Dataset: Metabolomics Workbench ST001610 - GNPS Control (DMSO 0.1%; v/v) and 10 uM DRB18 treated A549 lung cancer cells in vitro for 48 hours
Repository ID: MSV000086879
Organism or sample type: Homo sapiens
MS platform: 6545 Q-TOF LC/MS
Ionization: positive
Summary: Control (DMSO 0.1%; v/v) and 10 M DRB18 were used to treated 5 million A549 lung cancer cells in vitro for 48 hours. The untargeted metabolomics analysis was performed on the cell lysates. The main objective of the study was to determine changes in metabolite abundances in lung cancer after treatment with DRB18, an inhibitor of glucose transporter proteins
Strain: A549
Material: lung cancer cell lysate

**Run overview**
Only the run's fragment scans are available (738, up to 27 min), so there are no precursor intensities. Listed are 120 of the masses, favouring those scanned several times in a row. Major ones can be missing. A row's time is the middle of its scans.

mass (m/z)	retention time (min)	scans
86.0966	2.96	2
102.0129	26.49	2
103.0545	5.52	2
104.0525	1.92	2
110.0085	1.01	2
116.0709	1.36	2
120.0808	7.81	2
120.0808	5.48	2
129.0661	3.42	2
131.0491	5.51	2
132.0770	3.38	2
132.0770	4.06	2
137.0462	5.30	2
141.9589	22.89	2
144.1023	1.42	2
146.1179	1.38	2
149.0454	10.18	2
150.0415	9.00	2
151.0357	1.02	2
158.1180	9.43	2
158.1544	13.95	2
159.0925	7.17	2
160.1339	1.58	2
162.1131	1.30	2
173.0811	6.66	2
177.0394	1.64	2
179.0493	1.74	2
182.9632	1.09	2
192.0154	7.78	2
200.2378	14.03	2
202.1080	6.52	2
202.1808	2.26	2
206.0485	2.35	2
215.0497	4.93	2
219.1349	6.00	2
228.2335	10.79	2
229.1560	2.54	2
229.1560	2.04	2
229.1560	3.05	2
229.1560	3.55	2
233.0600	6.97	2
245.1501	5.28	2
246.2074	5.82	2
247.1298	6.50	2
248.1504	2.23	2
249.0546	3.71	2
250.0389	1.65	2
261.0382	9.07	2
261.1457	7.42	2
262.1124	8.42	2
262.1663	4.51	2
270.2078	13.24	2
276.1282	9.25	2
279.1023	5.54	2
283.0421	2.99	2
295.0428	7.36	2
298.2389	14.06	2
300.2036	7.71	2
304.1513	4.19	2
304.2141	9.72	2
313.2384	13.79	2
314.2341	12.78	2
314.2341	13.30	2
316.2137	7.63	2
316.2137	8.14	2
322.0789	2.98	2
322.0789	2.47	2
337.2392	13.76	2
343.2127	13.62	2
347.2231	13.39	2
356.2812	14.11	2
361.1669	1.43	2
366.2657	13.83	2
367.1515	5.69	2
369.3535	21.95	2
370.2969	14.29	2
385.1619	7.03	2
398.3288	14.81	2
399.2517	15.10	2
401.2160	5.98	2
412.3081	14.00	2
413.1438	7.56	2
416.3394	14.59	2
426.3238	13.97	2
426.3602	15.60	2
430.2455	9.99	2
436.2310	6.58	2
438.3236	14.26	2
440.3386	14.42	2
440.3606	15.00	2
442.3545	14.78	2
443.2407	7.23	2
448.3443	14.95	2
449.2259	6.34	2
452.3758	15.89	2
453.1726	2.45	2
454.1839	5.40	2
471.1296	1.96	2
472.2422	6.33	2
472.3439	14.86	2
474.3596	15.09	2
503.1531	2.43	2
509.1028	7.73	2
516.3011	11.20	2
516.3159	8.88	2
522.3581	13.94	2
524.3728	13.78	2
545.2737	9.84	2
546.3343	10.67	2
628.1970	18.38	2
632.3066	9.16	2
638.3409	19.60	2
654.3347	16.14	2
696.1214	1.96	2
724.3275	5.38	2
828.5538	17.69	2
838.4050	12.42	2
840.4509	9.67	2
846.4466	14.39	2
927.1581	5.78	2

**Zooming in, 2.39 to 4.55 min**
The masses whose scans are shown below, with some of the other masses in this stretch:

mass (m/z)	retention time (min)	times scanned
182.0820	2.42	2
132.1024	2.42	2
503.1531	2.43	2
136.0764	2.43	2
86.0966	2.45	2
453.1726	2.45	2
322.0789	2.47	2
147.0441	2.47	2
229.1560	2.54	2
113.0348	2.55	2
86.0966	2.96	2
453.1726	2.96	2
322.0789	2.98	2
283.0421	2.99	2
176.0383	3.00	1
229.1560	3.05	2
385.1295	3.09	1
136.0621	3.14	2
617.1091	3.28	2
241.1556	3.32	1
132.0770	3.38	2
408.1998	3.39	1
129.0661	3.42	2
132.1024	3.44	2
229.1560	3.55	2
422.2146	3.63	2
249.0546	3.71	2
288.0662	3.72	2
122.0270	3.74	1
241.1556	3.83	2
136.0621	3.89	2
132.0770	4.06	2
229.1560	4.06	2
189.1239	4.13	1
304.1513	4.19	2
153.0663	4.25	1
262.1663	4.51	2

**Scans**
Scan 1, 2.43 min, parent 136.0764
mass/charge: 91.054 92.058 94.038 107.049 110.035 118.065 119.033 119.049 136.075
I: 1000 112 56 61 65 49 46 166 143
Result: Composition C8H10NO+; not identified further. Class: Phenols. Possibly formed in the source.
Peak formulas, by exact mass: m/z 91.054 C7H7+ (CH3NO lost); m/z 107.049 C7H7O+ (CH3N lost); m/z 118.065 C8H8N+ (H2O lost); m/z 119.049 C8H7O+ (NH3 lost); m/z 136.075 C8H10NO+ (precursor)

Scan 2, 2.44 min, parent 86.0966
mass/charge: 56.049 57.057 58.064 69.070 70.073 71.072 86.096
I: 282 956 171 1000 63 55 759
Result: Composition C5H12N+; not identified further.
Peak formulas, by exact mass: m/z 56.049 C3H6N+ (C2H6 lost); m/z 58.064 C3H8N+ (C2H4 lost); m/z 69.070 C5H9+ (NH3 lost); m/z 86.096 C5H12N+ (precursor)

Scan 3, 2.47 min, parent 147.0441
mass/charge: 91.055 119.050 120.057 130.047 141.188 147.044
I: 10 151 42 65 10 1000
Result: Composition C9H7O2+; not identified further. Possibly formed in the source.
Peak formulas, by exact mass: m/z 91.055 C7H7+ (C2O2 lost); m/z 119.050 C8H7O+ (CO lost); m/z 147.044 C9H7O2+ (precursor)

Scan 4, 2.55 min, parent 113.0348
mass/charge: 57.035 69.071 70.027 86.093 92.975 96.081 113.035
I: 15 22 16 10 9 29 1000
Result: Ion formula probably C4H5N2O2+. A better scan would help confirm this.

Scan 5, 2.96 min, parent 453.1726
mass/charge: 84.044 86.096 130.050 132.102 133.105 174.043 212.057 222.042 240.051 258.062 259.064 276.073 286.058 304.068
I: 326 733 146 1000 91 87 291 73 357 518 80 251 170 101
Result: Ion formula probably C17H29N2O12+. Class: Carboxylic acids and derivatives.
Peak formulas, by exact mass: m/z 84.044 C4H6NO+; m/z 86.096 C5H12N+; m/z 130.050 C5H8NO3+; m/z 132.102 C6H14NO2+; m/z 240.051 C10H10NO6+; m/z 258.062 C10H12NO7+; m/z 276.073 C10H14NO8+; m/z 304.068 C14H12N2O6+•

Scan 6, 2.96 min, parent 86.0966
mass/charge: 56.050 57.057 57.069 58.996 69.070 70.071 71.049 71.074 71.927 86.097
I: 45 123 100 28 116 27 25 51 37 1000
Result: Composition C5H12N+; not identified further.
Peak formulas, by exact mass: m/z 56.050 C3H6N+ (C2H6 lost); m/z 57.069 C4H9+ (CH3N lost); m/z 69.070 C5H9+ (NH3 lost); m/z 86.097 C5H12N+ (precursor)

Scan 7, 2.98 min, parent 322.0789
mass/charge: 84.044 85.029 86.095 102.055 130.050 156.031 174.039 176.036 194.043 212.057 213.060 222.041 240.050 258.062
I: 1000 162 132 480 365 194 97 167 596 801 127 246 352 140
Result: C11H16NO10+; most likely C11H15NO10 as [M+H]+. No structure assigned. Class: Carboxylic acids and derivatives.
Peak formulas, by exact mass: m/z 84.044 C4H6NO+; m/z 85.029 C4H5O2+; m/z 86.095 C5H12N+; m/z 102.055 C4H8NO2+; m/z 130.050 C5H8NO3+; m/z 174.039 C6H8NO5+; m/z 222.041 C10H8NO5+; m/z 240.050 C10H10NO6+

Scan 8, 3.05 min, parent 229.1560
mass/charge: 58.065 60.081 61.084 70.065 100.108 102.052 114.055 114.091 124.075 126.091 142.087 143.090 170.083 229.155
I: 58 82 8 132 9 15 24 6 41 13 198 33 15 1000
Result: Tentatively Tmap, CC(C(=O)N1CCCC1C(=O)[O-])[N+](C)(C)C or a related isomer (C11H21N2O3, [M]+). Class: Carboxylic acids and derivatives.
Possible structures for C11H20N2O3 [M]+ (probability): Tmap, CC(C(=O)N1CCCC1C(=O)[O-])[N+](C)(C)C, p=40%; other, p=60%
Peak formulas, by exact mass: m/z 58.065 C3H8N+; m/z 60.081 C3H10N+; m/z 70.065 C4H8N+; m/z 114.055 C5H8NO2+; m/z 124.075 C7H10NO+; m/z 126.091 C7H12NO+; m/z 142.087 C7H12NO2+ (C4H9NO lost); m/z 229.155 C11H21N2O3+ (precursor)

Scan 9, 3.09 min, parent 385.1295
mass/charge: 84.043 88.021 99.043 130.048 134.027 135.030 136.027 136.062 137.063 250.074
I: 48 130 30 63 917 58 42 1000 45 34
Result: [M+H]+, C14H20N6O5S, Nc1ncnc2c1ncn2C1OC(CSCCC(N)C(=O)O)C(O)C1O, S-adenosylhomocysteine [level 2] Regioisomers cannot be ruled out by MS2. Belongs to 5-deoxyribonucleosides.
Peak formulas, by exact mass: m/z 88.021 C3H6NS+; m/z 99.043 C5H7O2+; m/z 134.027 C4H8NO2S+; m/z 136.062 C5H6N5+ protonated adenine

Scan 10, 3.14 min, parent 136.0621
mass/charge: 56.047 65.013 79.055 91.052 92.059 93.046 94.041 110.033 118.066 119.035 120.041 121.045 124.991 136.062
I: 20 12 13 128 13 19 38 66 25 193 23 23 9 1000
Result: Composition C5H6N5+; not identified further. A better scan would help confirm this.

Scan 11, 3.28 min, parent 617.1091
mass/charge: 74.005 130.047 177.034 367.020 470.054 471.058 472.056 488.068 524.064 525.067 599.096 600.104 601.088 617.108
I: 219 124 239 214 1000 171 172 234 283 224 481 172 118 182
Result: Best formula C20H21FN8O12S as [M+H]+; not identified further.
Peak formulas, by exact mass: m/z 74.005 C2H4NS+; m/z 524.064 C18H15FN7O9S+ (C2H7NO3 lost); m/z 599.096 C20H20FN8O11S+ (H2O lost); m/z 600.104 C20H21FN8O11S+•; m/z 601.088 C20H20FN7O12S+•; m/z 617.108 C20H22FN8O12S+ (precursor)

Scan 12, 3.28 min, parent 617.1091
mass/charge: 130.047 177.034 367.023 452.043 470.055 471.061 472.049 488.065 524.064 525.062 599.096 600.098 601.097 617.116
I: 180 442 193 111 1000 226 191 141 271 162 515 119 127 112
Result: Mass differences fit H2O to 599.096, C5H7NO3 to 488.065. No formula scored well. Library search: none.

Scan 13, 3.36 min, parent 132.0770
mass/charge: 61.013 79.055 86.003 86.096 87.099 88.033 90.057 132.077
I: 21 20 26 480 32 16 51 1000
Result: Ion formula probably C4H10N3O2+. The call may need more than this one scan.

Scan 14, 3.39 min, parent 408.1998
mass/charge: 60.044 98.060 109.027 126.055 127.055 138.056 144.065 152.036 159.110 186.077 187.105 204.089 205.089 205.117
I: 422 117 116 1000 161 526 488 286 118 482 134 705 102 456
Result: C16H30N3O9+; most likely C16H29N3O9 as [M+H]+. No structure assigned. Class: Organooxygen compounds.
Possible structures for C16H29N3O9 [M+H]+ (probability): CC(=O)NC1C(OCC(N)C(=O)NC(C(=O)O)C(C)C)OC(CO)C(O)C1O (in silico), p=20%; other, p=80%
Peak formulas, by exact mass: m/z 60.044 C2H6NO+; m/z 98.060 C5H8NO+; m/z 109.027 C4H3N3O+•; m/z 126.055 C6H8NO2+; m/z 138.056 C7H8NO2+; m/z 144.065 C6H10NO3+; m/z 186.077 C8H12NO4+; m/z 204.089 C11H12N2O2+•; m/z 205.089 C15H11N+•; m/z 205.117 C8H17N2O4+

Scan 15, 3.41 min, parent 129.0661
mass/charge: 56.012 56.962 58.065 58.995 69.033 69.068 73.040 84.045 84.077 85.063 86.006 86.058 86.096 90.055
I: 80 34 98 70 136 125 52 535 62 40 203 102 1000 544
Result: Composition C5H9N2O2+; not identified further. A better scan would help confirm this. Some main peaks are unassigned, so the spectrum may be mixed.

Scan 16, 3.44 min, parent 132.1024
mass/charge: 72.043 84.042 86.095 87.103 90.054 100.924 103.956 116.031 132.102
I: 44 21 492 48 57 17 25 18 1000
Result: Composition C6H14NO2+; not identified further. A better scan would help confirm this.

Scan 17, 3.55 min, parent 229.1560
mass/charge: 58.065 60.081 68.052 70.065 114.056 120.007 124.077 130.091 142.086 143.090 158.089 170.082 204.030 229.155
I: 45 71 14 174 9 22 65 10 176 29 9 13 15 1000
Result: Tentatively Tmap, CC(C(=O)N1CCCC1C(=O)[O-])[N+](C)(C)C or a related isomer (C11H21N2O3, [M]+). Class: Carboxylic acids and derivatives.
Possible structures for C11H20N2O3 [M]+ (probability): Tmap, CC(C(=O)N1CCCC1C(=O)[O-])[N+](C)(C)C, p=40%; other, p=60%
Peak formulas, by exact mass: m/z 58.065 C3H8N+; m/z 60.081 C3H10N+; m/z 70.065 C4H8N+; m/z 142.086 C7H12NO2+ (C4H9NO lost); m/z 229.155 C11H21N2O3+ (precursor)

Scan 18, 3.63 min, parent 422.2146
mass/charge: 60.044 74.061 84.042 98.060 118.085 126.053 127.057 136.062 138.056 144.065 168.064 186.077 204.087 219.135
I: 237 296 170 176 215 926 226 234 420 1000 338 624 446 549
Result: Low-mass fragments fit 144.065 C6H10NO3+, 98.060 C5H8NO+, 74.061 C3H8NO+, 60.044 C2H6NO+. No formula scored well. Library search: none.

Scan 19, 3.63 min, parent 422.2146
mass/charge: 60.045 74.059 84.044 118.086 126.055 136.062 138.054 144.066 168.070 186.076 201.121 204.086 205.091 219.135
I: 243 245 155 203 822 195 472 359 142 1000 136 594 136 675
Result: C17H32N3O9+; most likely C17H31N3O9 as [M+H]+. No structure assigned. Class: Organooxygen compounds.
Possible structures for C17H31N3O9 [M+H]+ (probability): CC(=O)NC1C(OC(C)C(N)C(=O)NC(C(=O)O)C(C)C)OC(CO)C(O)C1O (in silico), p=17%; other, p=83%
Peak formulas, by exact mass: m/z 60.045 C2H6NO+; m/z 84.044 C4H6NO+; m/z 118.086 C5H12NO2+; m/z 126.055 C6H8NO2+; m/z 138.054 C7H8NO2+; m/z 144.066 C6H10NO3+; m/z 186.076 C8H12NO4+; m/z 204.086 C8H14NO5+; m/z 219.135 C9H19N2O4+

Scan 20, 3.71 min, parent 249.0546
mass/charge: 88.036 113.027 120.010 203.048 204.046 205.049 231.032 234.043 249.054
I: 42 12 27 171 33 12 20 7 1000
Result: C8H13N2O5S+; most likely C8H12N2O5S as [M+H]+. No structure assigned. Class: Carboxylic acids and derivatives. A better scan would help confirm this.
Possible structures for C8H12N2O5S [M+H]+ (probability): CC1(C(=O)O)NC(C(=O)NCC(=O)O)CS1 (in silico), p=16%; O=C(O)CNC(=O)C1CSCC(C(=O)O)N1 (in silico), p=3%; other, p=81%
Peak formulas, by exact mass: m/z 120.010 C3H6NO2S+; m/z 203.048 C7H11N2O3S+ (CH2O2 lost); m/z 249.054 C8H13N2O5S+ (precursor)

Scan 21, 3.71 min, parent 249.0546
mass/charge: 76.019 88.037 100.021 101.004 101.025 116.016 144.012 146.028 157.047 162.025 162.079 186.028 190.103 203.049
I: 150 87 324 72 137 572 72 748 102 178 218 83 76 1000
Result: C8H13N2O5S+; most likely C8H12N2O5S as [M+H]+. No structure assigned. Class: Carboxylic acids and derivatives.
Possible structures for C8H12N2O5S [M+H]+ (probability): CC1(C(=O)O)NC(C(=O)NCC(=O)O)CS1 (in silico), p=17%; O=C(O)CNC(=O)C1CSCC(C(=O)O)N1 (in silico), p=3%; other, p=80%
Peak formulas, by exact mass: m/z 100.021 C4H6NS+; m/z 116.016 C4H6NOS+; m/z 144.012 C5H6NO2S+; m/z 146.028 C5H8NO2S+; m/z 203.049 C7H11N2O3S+ (CH2O2 lost)

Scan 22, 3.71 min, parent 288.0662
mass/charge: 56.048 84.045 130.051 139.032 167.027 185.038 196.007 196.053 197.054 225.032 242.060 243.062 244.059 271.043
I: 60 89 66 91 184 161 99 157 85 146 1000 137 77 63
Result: C10H14N3O5S+; most likely C10H13N3O5S as [M+H]+. No structure assigned. Class: Carboxylic acids and derivatives.
Possible structures for C10H13N3O5S [M+H]+ (probability): NC(CCc1nc(C(=O)NCC(=O)O)cs1)C(=O)O, p=34%; other, p=66%
Peak formulas, by exact mass: m/z 84.045 C4H6NO+; m/z 130.051 C5H8NO3+; m/z 139.032 C6H7N2S+; m/z 167.027 C7H7N2OS+; m/z 185.038 C7H9N2O2S+; m/z 196.053 C8H10N3OS+ (C2H4O4 lost); m/z 225.032 C9H9N2O3S+ (CH5NO2 lost); m/z 242.060 C9H12N3O3S+ (CH2O2 lost)

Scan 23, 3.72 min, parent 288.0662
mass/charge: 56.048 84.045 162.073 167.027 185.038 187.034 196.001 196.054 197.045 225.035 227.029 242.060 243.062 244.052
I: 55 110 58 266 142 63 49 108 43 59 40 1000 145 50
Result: C10H14N3O5S+; most likely C10H13N3O5S as [M+H]+. No structure assigned. Class: Carboxylic acids and derivatives.
Possible structures for C10H13N3O5S [M+H]+ (probability): NC(CCc1nc(C(=O)NCC(=O)O)cs1)C(=O)O, p=34%; other, p=66%
Peak formulas, by exact mass: m/z 84.045 C4H6NO+; m/z 167.027 C7H7N2OS+; m/z 185.038 C7H9N2O2S+; m/z 187.034 C6H7N2O5+; m/z 196.054 C8H10N3OS+ (C2H4O4 lost); m/z 197.045 C9H9O5+ (CH5N3S lost); m/z 242.060 C9H12N3O3S+ (CH2O2 lost)

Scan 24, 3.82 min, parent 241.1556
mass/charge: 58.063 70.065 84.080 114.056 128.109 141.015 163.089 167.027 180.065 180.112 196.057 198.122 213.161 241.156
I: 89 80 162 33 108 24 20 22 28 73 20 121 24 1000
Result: Ion formula probably C12H21N2O3+.

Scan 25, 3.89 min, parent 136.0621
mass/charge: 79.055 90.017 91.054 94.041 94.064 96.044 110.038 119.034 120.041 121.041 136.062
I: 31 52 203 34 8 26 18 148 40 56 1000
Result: Composition C5H6N5+; not identified further.

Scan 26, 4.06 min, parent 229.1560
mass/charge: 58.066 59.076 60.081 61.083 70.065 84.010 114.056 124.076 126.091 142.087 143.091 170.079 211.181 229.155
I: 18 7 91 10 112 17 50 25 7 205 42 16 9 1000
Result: Ion formula probably C11H21N2O3+. The call may need more than this one scan.
Possible structures for C11H20N2O3 [M]+ (probability): Tmap, CC(C(=O)N1CCCC1C(=O)[O-])[N+](C)(C)C, p=49%; other, p=51%
Peak formulas, by exact mass: m/z 58.066 C3H8N+; m/z 60.081 C3H10N+; m/z 70.065 C4H8N+; m/z 114.056 C5H8NO2+; m/z 124.076 C7H10NO+; m/z 229.155 C11H21N2O3+ (precursor)

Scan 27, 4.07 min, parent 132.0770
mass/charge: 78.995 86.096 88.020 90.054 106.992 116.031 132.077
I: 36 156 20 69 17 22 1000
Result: Composition C4H10N3O2+; not identified further. A better scan would help confirm this.

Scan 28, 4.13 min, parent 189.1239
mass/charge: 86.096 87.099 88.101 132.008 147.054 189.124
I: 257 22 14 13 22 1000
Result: C8H17N2O3+; most likely C8H16N2O3 as [M+H]+. No structure assigned. Class: Carboxylic acids and derivatives.
Possible structures for C8H16N2O3 [M+H]+ (probability): Gly-Leu, CC(C)CC(NC(=O)CN)C(=O)O, p=46%; other, p=54%
Peak formulas, by exact mass: m/z 86.096 C5H12N+; m/z 189.124 C8H17N2O3+ (precursor)

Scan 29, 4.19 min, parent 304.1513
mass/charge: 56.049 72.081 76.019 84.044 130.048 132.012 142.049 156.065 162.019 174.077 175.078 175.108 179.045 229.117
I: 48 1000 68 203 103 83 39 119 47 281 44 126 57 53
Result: C12H22N3O6+; most likely C12H21N3O6 as [M+H]+. No structure assigned.
Possible structures for C12H21N3O6 [M+H]+ (probability): gamma-Glu-Val-Gly, CC(C)C(NC(=O)CCC(N)C(=O)O)C(=O)NCC(=O)O, p=11%; other, p=89%
Peak formulas, by exact mass: m/z 56.049 C3H6N+; m/z 72.081 C4H10N+; m/z 84.044 C4H6NO+; m/z 156.065 C7H10NO3+; m/z 174.077 C7H12NO4+; m/z 175.108 C7H15N2O3+

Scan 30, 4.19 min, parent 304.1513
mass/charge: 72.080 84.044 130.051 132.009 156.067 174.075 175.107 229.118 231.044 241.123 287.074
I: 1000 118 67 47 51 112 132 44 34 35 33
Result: C12H22N3O6+; most likely C12H21N3O6 as [M+H]+. No structure assigned.
Possible structures for C12H21N3O6 [M+H]+ (probability): gamma-Glu-Val-Gly, CC(C)C(NC(=O)CCC(N)C(=O)O)C(=O)NCC(=O)O, p=11%; other, p=89%
Peak formulas, by exact mass: m/z 72.080 C4H10N+; m/z 84.044 C4H6NO+; m/z 174.075 C7H12NO4+; m/z 175.107 C7H15N2O3+; m/z 229.118 C10H17N2O4+ (C2H5NO2 lost)

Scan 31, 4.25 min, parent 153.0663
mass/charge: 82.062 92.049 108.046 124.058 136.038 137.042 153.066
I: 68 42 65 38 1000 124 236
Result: C7H8N2O2, [M+H]+, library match (level 2). SMILES Cn1ccc(=O)c(C(=N)O)c1. Class: Organoheterocyclic compounds > Pyridines and derivatives.
Peak formulas, by exact mass: m/z 92.049 C6H6N+ (CH3NO2 lost); m/z 136.038 C7H6NO2+ (NH3 lost); m/z 153.066 C7H9N2O2+ (precursor)

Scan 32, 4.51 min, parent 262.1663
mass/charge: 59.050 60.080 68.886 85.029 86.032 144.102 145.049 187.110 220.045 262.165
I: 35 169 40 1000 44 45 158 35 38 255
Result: CAR 5:0;O, C12H23NO5, [M+H]+; acylcarnitine by its class-specific fragments.
Peak formulas, by exact mass: m/z 60.080 C3H10N+; m/z 85.029 C4H5O2+; m/z 144.102 C7H14NO2+; m/z 145.049 C6H9O4+; m/z 262.165 C12H24NO5+ (precursor)

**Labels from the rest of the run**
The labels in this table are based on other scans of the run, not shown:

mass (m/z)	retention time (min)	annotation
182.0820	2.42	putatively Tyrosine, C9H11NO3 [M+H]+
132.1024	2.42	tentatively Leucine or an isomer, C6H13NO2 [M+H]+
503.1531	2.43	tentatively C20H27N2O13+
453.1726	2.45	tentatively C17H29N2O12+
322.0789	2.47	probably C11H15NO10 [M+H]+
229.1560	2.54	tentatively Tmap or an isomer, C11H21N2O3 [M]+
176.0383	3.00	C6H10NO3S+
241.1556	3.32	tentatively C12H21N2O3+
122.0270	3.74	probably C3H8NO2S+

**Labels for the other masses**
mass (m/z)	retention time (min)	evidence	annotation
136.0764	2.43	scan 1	C8H10NO+
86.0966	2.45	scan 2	C5H12N+
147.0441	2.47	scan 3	C9H7O2+
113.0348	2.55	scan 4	tentatively C4H5N2O2+
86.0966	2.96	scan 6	C5H12N+
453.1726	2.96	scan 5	tentatively C17H29N2O12+
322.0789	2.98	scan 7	probably C11H15NO10 [M+H]+
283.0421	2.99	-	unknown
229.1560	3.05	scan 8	tentatively Tmap or an isomer, C11H21N2O3 [M]+
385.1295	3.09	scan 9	putatively S-adenosylhomocysteine, C14H20N6O5S [M+H]+
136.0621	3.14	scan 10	probably C5H6N5+
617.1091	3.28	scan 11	probably C20H21FN8O12S [M+H]+
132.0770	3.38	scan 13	tentatively C4H10N3O2+
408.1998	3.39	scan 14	probably C16H29N3O9 [M+H]+
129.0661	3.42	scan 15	probably C5H9N2O2+ (the spectrum may be mixed)
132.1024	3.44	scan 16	probably C6H14NO2+
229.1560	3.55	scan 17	tentatively Tmap or an isomer, C11H21N2O3 [M]+
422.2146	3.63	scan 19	probably C17H31N3O9 [M+H]+
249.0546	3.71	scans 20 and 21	probably C8H12N2O5S [M+H]+
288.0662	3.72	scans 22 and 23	probably C10H13N3O5S [M+H]+
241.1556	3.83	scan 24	tentatively C12H21N2O3+
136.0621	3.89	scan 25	probably C5H6N5+
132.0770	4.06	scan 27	probably C4H10N3O2+
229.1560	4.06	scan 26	tentatively C11H21N2O3+
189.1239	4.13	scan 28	probably C8H16N2O3 [M+H]+
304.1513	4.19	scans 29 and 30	probably C12H21N3O6 [M+H]+
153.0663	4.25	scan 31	putatively Cn1ccc(=O)c(C(=N)O)c1, C7H8N2O2 [M+H]+
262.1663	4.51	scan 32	CAR 5:0;O, C12H23NO5 [M+H]+